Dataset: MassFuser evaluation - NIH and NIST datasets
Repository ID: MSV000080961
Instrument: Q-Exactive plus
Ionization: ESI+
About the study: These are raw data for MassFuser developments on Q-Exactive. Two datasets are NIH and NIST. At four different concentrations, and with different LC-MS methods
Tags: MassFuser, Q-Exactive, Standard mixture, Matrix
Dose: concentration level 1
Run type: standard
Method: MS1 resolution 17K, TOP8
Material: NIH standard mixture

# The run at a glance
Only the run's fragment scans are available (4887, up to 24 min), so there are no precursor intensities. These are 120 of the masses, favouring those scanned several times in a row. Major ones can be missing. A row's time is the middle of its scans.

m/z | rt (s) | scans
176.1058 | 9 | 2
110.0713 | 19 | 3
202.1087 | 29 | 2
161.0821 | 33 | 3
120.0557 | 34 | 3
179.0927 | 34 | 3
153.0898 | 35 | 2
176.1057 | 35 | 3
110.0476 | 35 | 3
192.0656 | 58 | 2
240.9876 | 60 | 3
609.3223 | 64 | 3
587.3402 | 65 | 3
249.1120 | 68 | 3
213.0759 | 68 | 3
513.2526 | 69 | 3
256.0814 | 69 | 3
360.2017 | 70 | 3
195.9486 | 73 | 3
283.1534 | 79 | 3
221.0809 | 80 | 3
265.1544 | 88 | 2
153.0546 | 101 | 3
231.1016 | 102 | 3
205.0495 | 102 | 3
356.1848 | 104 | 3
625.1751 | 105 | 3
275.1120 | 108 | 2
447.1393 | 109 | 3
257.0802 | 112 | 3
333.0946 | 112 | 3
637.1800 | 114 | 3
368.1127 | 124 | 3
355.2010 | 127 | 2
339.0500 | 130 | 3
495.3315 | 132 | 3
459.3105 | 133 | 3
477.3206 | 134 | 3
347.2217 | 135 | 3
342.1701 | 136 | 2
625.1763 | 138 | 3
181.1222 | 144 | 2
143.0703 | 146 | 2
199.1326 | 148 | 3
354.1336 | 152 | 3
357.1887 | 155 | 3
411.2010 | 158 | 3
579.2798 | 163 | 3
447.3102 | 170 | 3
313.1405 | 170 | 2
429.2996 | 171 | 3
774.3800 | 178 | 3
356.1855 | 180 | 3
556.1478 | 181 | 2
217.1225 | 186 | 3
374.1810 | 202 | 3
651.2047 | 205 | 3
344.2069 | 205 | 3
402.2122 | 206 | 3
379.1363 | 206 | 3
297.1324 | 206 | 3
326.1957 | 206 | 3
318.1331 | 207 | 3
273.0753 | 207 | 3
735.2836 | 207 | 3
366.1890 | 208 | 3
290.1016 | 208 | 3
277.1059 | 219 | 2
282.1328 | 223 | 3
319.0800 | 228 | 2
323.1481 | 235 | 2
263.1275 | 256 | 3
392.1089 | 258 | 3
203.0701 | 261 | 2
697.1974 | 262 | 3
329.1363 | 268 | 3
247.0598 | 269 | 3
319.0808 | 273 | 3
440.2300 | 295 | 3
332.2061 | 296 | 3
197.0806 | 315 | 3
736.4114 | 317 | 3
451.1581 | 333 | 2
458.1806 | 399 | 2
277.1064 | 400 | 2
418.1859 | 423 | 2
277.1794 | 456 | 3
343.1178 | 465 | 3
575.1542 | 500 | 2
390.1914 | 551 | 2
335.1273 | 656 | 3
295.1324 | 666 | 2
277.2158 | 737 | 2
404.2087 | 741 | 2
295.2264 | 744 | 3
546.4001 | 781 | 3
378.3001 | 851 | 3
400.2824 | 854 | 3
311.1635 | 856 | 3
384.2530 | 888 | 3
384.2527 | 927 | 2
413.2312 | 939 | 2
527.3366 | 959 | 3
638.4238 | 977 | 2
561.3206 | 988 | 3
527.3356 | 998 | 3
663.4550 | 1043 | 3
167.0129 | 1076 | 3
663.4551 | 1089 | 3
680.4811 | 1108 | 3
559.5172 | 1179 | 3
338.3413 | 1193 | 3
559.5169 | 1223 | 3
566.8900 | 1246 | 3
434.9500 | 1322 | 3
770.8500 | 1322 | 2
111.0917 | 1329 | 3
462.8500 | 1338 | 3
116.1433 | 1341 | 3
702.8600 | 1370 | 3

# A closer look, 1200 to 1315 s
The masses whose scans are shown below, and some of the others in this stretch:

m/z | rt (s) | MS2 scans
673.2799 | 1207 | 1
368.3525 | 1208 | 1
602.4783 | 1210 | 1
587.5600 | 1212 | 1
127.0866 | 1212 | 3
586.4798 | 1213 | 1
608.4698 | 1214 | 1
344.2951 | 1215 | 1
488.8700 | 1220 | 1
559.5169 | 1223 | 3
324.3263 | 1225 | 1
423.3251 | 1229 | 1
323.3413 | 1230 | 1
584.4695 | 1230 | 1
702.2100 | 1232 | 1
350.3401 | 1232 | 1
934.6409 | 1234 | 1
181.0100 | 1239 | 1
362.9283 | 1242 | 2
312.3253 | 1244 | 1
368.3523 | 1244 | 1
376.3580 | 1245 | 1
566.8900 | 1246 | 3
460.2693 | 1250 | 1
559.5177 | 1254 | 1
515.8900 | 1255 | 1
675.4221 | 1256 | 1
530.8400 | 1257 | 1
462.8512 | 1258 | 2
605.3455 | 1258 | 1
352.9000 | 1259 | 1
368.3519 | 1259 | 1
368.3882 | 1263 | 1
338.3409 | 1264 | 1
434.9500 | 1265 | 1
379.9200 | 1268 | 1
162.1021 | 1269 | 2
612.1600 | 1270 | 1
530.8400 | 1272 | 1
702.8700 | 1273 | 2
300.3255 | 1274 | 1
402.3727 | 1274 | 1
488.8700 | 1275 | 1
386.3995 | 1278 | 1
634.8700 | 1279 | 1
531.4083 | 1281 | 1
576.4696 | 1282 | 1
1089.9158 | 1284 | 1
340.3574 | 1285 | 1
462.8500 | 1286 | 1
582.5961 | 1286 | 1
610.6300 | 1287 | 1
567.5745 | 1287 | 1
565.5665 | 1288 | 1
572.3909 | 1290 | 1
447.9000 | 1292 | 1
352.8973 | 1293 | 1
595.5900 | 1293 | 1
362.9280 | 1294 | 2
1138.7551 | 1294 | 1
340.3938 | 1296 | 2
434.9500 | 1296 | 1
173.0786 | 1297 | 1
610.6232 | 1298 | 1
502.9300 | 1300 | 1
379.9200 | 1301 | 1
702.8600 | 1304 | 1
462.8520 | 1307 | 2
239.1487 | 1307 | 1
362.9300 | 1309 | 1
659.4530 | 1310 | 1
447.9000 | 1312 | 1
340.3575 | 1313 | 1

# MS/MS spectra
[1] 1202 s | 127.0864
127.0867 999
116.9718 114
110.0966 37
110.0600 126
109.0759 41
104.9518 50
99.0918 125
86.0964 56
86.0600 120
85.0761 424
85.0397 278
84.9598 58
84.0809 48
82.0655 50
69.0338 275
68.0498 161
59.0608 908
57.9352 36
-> Composition C6H11N2O+; not identified further.
Peak assignments: 59.0608 C2H7N2+ | 68.0498 C4H6N+ | 69.0338 C4H5O+ | 82.0655 C5H8N+ | 84.0809 C5H10N+ | 85.0397 C3H5N2O+ | 85.0761 C4H9N2+ | 86.0600 C4H8NO+ | 99.0918 C5H11N2+ | 109.0759 C6H9N2+ | 110.0600 C6H8NO+ | 127.0867 precursor

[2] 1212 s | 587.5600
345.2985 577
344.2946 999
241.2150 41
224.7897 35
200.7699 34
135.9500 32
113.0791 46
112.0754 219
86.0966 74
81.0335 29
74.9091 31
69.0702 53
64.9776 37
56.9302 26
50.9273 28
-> Low-mass fragments fit 86.0966 C5H12N+, 69.0702 C5H9+. No formula scored well. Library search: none.

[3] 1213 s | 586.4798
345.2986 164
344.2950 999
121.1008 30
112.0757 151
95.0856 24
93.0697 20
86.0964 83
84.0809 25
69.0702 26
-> Low-mass fragments fit 86.0964 C5H12N+. Candidate ion formulas, none certain: C37H64NO4+ 0.17. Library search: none.

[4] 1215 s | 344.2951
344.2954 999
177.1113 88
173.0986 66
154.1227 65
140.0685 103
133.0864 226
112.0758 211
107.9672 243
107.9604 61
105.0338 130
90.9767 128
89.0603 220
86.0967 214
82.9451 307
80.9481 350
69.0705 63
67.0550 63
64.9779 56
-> Low-mass fragments fit 133.0864 C6H13O3+, 112.0758 C6H10NO+, 89.0603 C4H9O2+, 86.0967 C5H12N+, 69.0705 C5H9+, 67.0550 C5H7+. Commonly read as 133.0864 (polyethylene glycol unit), 89.0603 (polyethylene glycol unit), 86.0967 (leucine or isoleucine immonium), though other structures fit. No formula scored well. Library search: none.

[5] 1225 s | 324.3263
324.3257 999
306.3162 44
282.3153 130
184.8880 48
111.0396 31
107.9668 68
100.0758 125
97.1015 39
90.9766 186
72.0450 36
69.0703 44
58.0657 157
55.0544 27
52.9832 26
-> Ion formula probably C21H42NO+.
Peak assignments: 55.0544 C4H7+ | 58.0657 C3H8N+ | 69.0703 C5H9+ | 72.0450 C3H6NO+ | 97.1015 C7H13+ | 100.0758 C5H10NO+ | 282.3153 C19H40N+ | 306.3162 C21H40N+ | 324.3257 precursor

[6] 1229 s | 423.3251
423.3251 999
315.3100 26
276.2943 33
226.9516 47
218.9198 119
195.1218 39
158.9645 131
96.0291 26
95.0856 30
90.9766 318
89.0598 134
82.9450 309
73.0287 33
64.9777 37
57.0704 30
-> Low-mass fragments fit 95.0856 C7H11+, 89.0598 C4H9O2+, 73.0287 C3H5O2+, 57.0704 C4H9+. Commonly read as 89.0598 (polyethylene glycol unit), though other structures fit. No formula scored well. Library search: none.

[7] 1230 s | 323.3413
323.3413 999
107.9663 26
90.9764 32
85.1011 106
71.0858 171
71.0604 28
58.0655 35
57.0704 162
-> C21H43N2+; most likely C21H42N2 as [M+H]+. No structure assigned.
Chance of each structure for C21H42N2 [M+H]+: 3-(octadecylamino)propanenitrile, CCCCCCCCCCCCCCCCCCNCCC#N 0.25 | other 0.75
Peak assignments: 57.0704 C4H9+ | 58.0655 C3H8N+ | 71.0604 C3H7N2+ | 71.0858 C5H11+ | 85.1011 C6H13+ | 323.3413 precursor

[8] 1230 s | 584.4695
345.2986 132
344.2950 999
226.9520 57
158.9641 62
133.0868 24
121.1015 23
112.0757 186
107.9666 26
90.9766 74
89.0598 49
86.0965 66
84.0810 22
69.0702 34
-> Low-mass fragments fit 86.0965 C5H12N+. Candidate ion formulas, none certain: C37H62NO4+ 0.19. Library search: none.

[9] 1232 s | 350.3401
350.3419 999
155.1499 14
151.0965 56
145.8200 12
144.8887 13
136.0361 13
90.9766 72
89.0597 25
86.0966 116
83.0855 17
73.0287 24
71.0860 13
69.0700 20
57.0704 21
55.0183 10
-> Low-mass fragments fit 89.0597 C4H9O2+, 86.0966 C5H12N+, 83.0855 C6H11+, 73.0287 C3H5O2+, 71.0860 C5H11+, 69.0700 C5H9+, 57.0704 C4H9+, 55.0183 C3H3O+. Commonly read as 89.0597 (polyethylene glycol unit), 86.0966 (leucine or isoleucine immonium), though other structures fit. No formula scored well. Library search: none.

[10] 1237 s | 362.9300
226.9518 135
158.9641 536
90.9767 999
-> Reads as salt cluster ion.

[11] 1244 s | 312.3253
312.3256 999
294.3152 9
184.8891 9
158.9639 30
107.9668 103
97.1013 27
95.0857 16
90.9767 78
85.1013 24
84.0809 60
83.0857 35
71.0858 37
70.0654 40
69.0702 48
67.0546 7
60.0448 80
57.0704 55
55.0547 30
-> C20H42NO+; most likely C20H41NO as [M+H]+. No structure assigned.
Chance of each structure for C20H41NO [M+H]+: N-octadecylacetamide, CCCCCCCCCCCCCCCCCCNC(C)=O 0.54 | other 0.46
Peak assignments: 55.0547 C4H7+ | 57.0704 C4H9+ | 60.0448 C2H6NO+ | 67.0546 C5H7+ | 69.0702 C5H9+ | 70.0654 C4H8N+ | 71.0858 C5H11+ | 83.0857 C6H11+ | 84.0809 C5H10N+ | 85.1013 C6H13+ | 95.0857 C7H11+ | 97.1013 C7H13+ | 294.3152 C20H40N+ | 312.3256 precursor

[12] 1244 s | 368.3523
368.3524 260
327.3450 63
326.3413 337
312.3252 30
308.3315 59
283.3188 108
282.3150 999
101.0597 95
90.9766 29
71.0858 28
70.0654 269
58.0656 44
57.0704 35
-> Composition C23H46NO2+; not identified further.
Peak assignments: 58.0656 C3H8N+ | 70.0654 C4H8N+ | 101.0597 C5H9O2+ | 282.3150 C19H40N+ | 308.3315 C21H42N+ | 326.3413 C21H44NO+ | 368.3524 precursor

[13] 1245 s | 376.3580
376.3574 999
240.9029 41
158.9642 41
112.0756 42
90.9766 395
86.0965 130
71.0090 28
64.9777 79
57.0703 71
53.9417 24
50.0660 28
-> Low-mass fragments fit 86.0965 C5H12N+, 57.0703 C4H9+. Commonly read as 86.0965 (leucine or isoleucine immonium), though other structures fit. No formula scored well. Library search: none.

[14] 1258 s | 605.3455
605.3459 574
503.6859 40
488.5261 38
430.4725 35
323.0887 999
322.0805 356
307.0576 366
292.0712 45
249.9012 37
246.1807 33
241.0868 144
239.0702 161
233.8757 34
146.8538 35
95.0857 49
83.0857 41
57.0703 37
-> Candidate ion formulas, none certain: C35H50NaO7+ 0.12. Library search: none.

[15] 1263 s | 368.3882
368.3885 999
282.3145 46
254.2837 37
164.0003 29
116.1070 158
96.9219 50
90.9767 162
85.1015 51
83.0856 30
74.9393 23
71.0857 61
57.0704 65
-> Ion formula probably C24H50NO+.
Chance of each structure for C24H49NO [M+H]+: N-docosylacetamide, CCCCCCCCCCCCCCCCCCCCCCNC(C)=O 0.11 | other 0.89
Peak assignments: 57.0704 C4H9+ | 71.0857 C5H11+ | 83.0856 C6H11+ | 85.1015 C6H13+ | 116.1070 C6H14NO+ | 254.2837 C17H36N+ | 282.3145 C19H40N+ | 368.3885 precursor

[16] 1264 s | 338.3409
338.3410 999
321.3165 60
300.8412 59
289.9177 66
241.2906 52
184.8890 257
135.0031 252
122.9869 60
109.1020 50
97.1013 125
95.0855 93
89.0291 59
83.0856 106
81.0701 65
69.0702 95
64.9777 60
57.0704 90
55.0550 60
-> Composition C22H44NO+; not identified further.

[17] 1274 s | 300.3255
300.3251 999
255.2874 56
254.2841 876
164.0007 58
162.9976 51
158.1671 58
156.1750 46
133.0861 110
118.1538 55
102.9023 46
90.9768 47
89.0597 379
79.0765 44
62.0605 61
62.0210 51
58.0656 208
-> Ion formula probably C19H42NO+.
Peak assignments: 58.0656 C3H8N+ | 62.0605 C2H8NO+ | 156.1750 C10H22N+ | 254.2841 C17H36N+ | 300.3251 precursor

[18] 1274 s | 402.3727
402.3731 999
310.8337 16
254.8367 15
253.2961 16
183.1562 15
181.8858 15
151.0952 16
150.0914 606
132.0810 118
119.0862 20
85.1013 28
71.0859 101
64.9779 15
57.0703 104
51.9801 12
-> Ion formula probably C27H48NO+.
Peak assignments: 57.0703 C4H9+ | 71.0859 C5H11+ | 85.1013 C6H13+ | 132.0810 C9H10N+ | 150.0914 C9H12NO+ | 402.3731 precursor

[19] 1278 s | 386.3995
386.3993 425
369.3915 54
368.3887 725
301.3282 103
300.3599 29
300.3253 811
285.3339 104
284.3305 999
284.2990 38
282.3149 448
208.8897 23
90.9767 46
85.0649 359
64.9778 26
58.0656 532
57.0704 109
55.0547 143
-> Composition C24H52NO2+; not identified further.
Peak assignments: 55.0547 C4H7+ | 57.0704 C4H9+ | 58.0656 C3H8N+ | 85.0649 C5H9O+ | 282.3149 C19H40N+ | 284.3305 C19H42N+ | 300.3253 C19H42NO+ | 368.3887 C24H50NO+ | 386.3993 precursor

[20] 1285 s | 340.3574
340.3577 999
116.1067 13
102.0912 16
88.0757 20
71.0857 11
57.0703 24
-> C22H46NO+; most likely C22H45NO as [M+H]+. No structure assigned.
Chance of each structure for C22H45NO [M+H]+: Docosanamide, CCCCCCCCCCCCCCCCCCCCCC(N)=O 0.40 | 4-octadecylmorpholine, CCCCCCCCCCCCCCCCCCN1CCOCC1 0.34 | other 0.26
Peak assignments: 57.0703 C4H9+ | 71.0857 C5H11+ | 88.0757 C4H10NO+ | 102.0912 C5H12NO+ | 116.1067 C6H14NO+ | 340.3577 precursor

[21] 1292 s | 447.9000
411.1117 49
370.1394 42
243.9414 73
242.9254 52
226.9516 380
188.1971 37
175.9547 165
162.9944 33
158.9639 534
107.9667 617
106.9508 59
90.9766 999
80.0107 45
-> Reads as inorganic or metal-containing ion.

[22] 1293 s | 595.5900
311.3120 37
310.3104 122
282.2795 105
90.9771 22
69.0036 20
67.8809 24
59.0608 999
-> Low-mass fragments fit 59.0608 C2H7N2+. Candidate ion formulas, none certain: C41H75N2+ 0.12. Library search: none.

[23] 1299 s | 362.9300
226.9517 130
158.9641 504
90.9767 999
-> Reads as salt cluster ion.

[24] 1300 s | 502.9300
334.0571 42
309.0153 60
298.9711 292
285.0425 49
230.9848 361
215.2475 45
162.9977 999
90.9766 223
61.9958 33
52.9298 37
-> Reads as inorganic or metal-containing ion.

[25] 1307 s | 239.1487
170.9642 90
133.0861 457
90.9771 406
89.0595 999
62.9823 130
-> Tentatively pentaethylene glycol, OCCOCCOCCOCCOCCO (C10H22O6, [M+H]+).
Chance of each structure for C10H22O6 [M+H]+: pentaethylene glycol, OCCOCCOCCOCCOCCO 0.65 | COCC(O)COCCOCCOCCO 0.03 | other 0.32
Peak assignments: 89.0595 C4H9O2+ | 133.0861 C6H13O3+

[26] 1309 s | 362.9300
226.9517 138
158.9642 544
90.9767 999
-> Reads as salt cluster ion.

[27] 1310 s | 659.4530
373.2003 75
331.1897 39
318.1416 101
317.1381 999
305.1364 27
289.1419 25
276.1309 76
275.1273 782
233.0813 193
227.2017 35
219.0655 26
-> Candidate ion formulas, none certain: C31H69N2O8P2+ 0.09. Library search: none.

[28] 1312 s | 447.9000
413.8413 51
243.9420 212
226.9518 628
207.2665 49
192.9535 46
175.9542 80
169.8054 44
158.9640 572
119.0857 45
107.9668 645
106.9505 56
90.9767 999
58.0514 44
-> Reads as inorganic or metal-containing ion.

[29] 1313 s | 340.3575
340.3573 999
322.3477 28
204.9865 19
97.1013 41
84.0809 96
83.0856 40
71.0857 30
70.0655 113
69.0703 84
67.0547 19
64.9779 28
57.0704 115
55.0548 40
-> C22H46NO+; most likely C22H45NO as [M+H]+. No structure assigned.
Peak assignments: 55.0548 C4H7+ | 57.0704 C4H9+ | 67.0547 C5H7+ | 69.0703 C5H9+ | 70.0655 C4H8N+ | 71.0857 C5H11+ | 83.0856 C6H11+ | 84.0809 C5H10N+ | 97.1013 C7H13+ | 322.3477 C22H44N+ | 340.3573 precursor

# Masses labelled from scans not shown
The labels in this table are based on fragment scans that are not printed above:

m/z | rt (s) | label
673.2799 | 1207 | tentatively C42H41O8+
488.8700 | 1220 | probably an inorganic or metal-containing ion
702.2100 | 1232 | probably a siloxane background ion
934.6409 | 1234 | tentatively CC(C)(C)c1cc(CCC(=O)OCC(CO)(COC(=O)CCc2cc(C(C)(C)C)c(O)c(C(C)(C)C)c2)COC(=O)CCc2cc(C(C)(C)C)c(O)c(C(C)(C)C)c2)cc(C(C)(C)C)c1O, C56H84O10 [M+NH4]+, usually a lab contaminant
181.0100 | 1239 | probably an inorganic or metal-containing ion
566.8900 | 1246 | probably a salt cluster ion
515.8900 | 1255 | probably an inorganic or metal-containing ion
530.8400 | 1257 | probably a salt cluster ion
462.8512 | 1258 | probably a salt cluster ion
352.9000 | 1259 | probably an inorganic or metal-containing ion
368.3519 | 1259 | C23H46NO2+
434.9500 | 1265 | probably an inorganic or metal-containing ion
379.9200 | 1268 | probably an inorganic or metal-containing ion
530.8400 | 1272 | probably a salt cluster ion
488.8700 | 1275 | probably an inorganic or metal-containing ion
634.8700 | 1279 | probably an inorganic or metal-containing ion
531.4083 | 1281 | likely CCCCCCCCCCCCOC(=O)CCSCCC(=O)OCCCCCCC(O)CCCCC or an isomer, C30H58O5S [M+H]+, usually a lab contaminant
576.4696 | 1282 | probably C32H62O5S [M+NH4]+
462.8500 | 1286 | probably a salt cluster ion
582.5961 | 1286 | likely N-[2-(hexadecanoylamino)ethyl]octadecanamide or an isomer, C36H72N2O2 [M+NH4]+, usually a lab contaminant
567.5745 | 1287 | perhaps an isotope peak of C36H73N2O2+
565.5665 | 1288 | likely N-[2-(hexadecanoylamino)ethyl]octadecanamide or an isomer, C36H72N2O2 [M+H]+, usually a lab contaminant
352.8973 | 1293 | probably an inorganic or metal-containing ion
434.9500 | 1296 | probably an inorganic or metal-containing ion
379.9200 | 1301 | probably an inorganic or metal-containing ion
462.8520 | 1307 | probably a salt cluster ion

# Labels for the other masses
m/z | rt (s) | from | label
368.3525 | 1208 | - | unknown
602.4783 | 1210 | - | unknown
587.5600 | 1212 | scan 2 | unknown
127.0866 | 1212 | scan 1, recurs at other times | C6H11N2O+ (perhaps background, or a peak's tail)
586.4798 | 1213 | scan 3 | unknown
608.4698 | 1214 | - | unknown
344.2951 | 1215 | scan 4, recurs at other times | unknown (perhaps background, or a peak's tail)
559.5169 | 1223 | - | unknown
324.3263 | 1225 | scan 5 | tentatively C21H42NO+
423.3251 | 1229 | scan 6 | unknown
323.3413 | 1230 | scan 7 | probably C21H42N2 [M+H]+
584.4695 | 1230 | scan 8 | unknown
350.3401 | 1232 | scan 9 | unknown
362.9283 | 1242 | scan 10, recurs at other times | probably a salt cluster ion (perhaps background, or a peak's tail)
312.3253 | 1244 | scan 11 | probably C20H41NO [M+H]+
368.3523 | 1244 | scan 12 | C23H46NO2+
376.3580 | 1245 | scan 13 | unknown
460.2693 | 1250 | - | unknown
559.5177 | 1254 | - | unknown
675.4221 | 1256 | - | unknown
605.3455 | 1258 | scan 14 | unknown
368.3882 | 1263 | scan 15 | tentatively C24H50NO+
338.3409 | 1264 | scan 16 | probably C22H44NO+
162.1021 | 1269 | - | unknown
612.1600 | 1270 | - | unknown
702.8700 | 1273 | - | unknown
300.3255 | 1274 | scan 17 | tentatively C19H42NO+
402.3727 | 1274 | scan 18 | tentatively C27H48NO+
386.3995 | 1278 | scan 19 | C24H52NO2+
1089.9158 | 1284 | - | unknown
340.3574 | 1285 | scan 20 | probably C22H45NO [M+H]+
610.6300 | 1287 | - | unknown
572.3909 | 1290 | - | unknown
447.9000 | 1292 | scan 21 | probably an inorganic or metal-containing ion
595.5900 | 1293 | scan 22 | unknown
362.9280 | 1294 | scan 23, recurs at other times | probably a salt cluster ion (perhaps background, or a peak's tail)
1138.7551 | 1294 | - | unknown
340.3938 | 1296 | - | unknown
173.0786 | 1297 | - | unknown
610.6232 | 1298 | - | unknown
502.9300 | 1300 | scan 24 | probably an inorganic or metal-containing ion
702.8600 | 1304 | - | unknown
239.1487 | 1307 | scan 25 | tentatively pentaethylene glycol, C10H22O6 [M+H]+, usually a lab contaminant
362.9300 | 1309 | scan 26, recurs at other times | probably a salt cluster ion (perhaps background, or a peak's tail)
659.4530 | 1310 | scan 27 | unknown
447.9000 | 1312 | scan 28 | probably an inorganic or metal-containing ion
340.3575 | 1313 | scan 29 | probably C22H45NO [M+H]+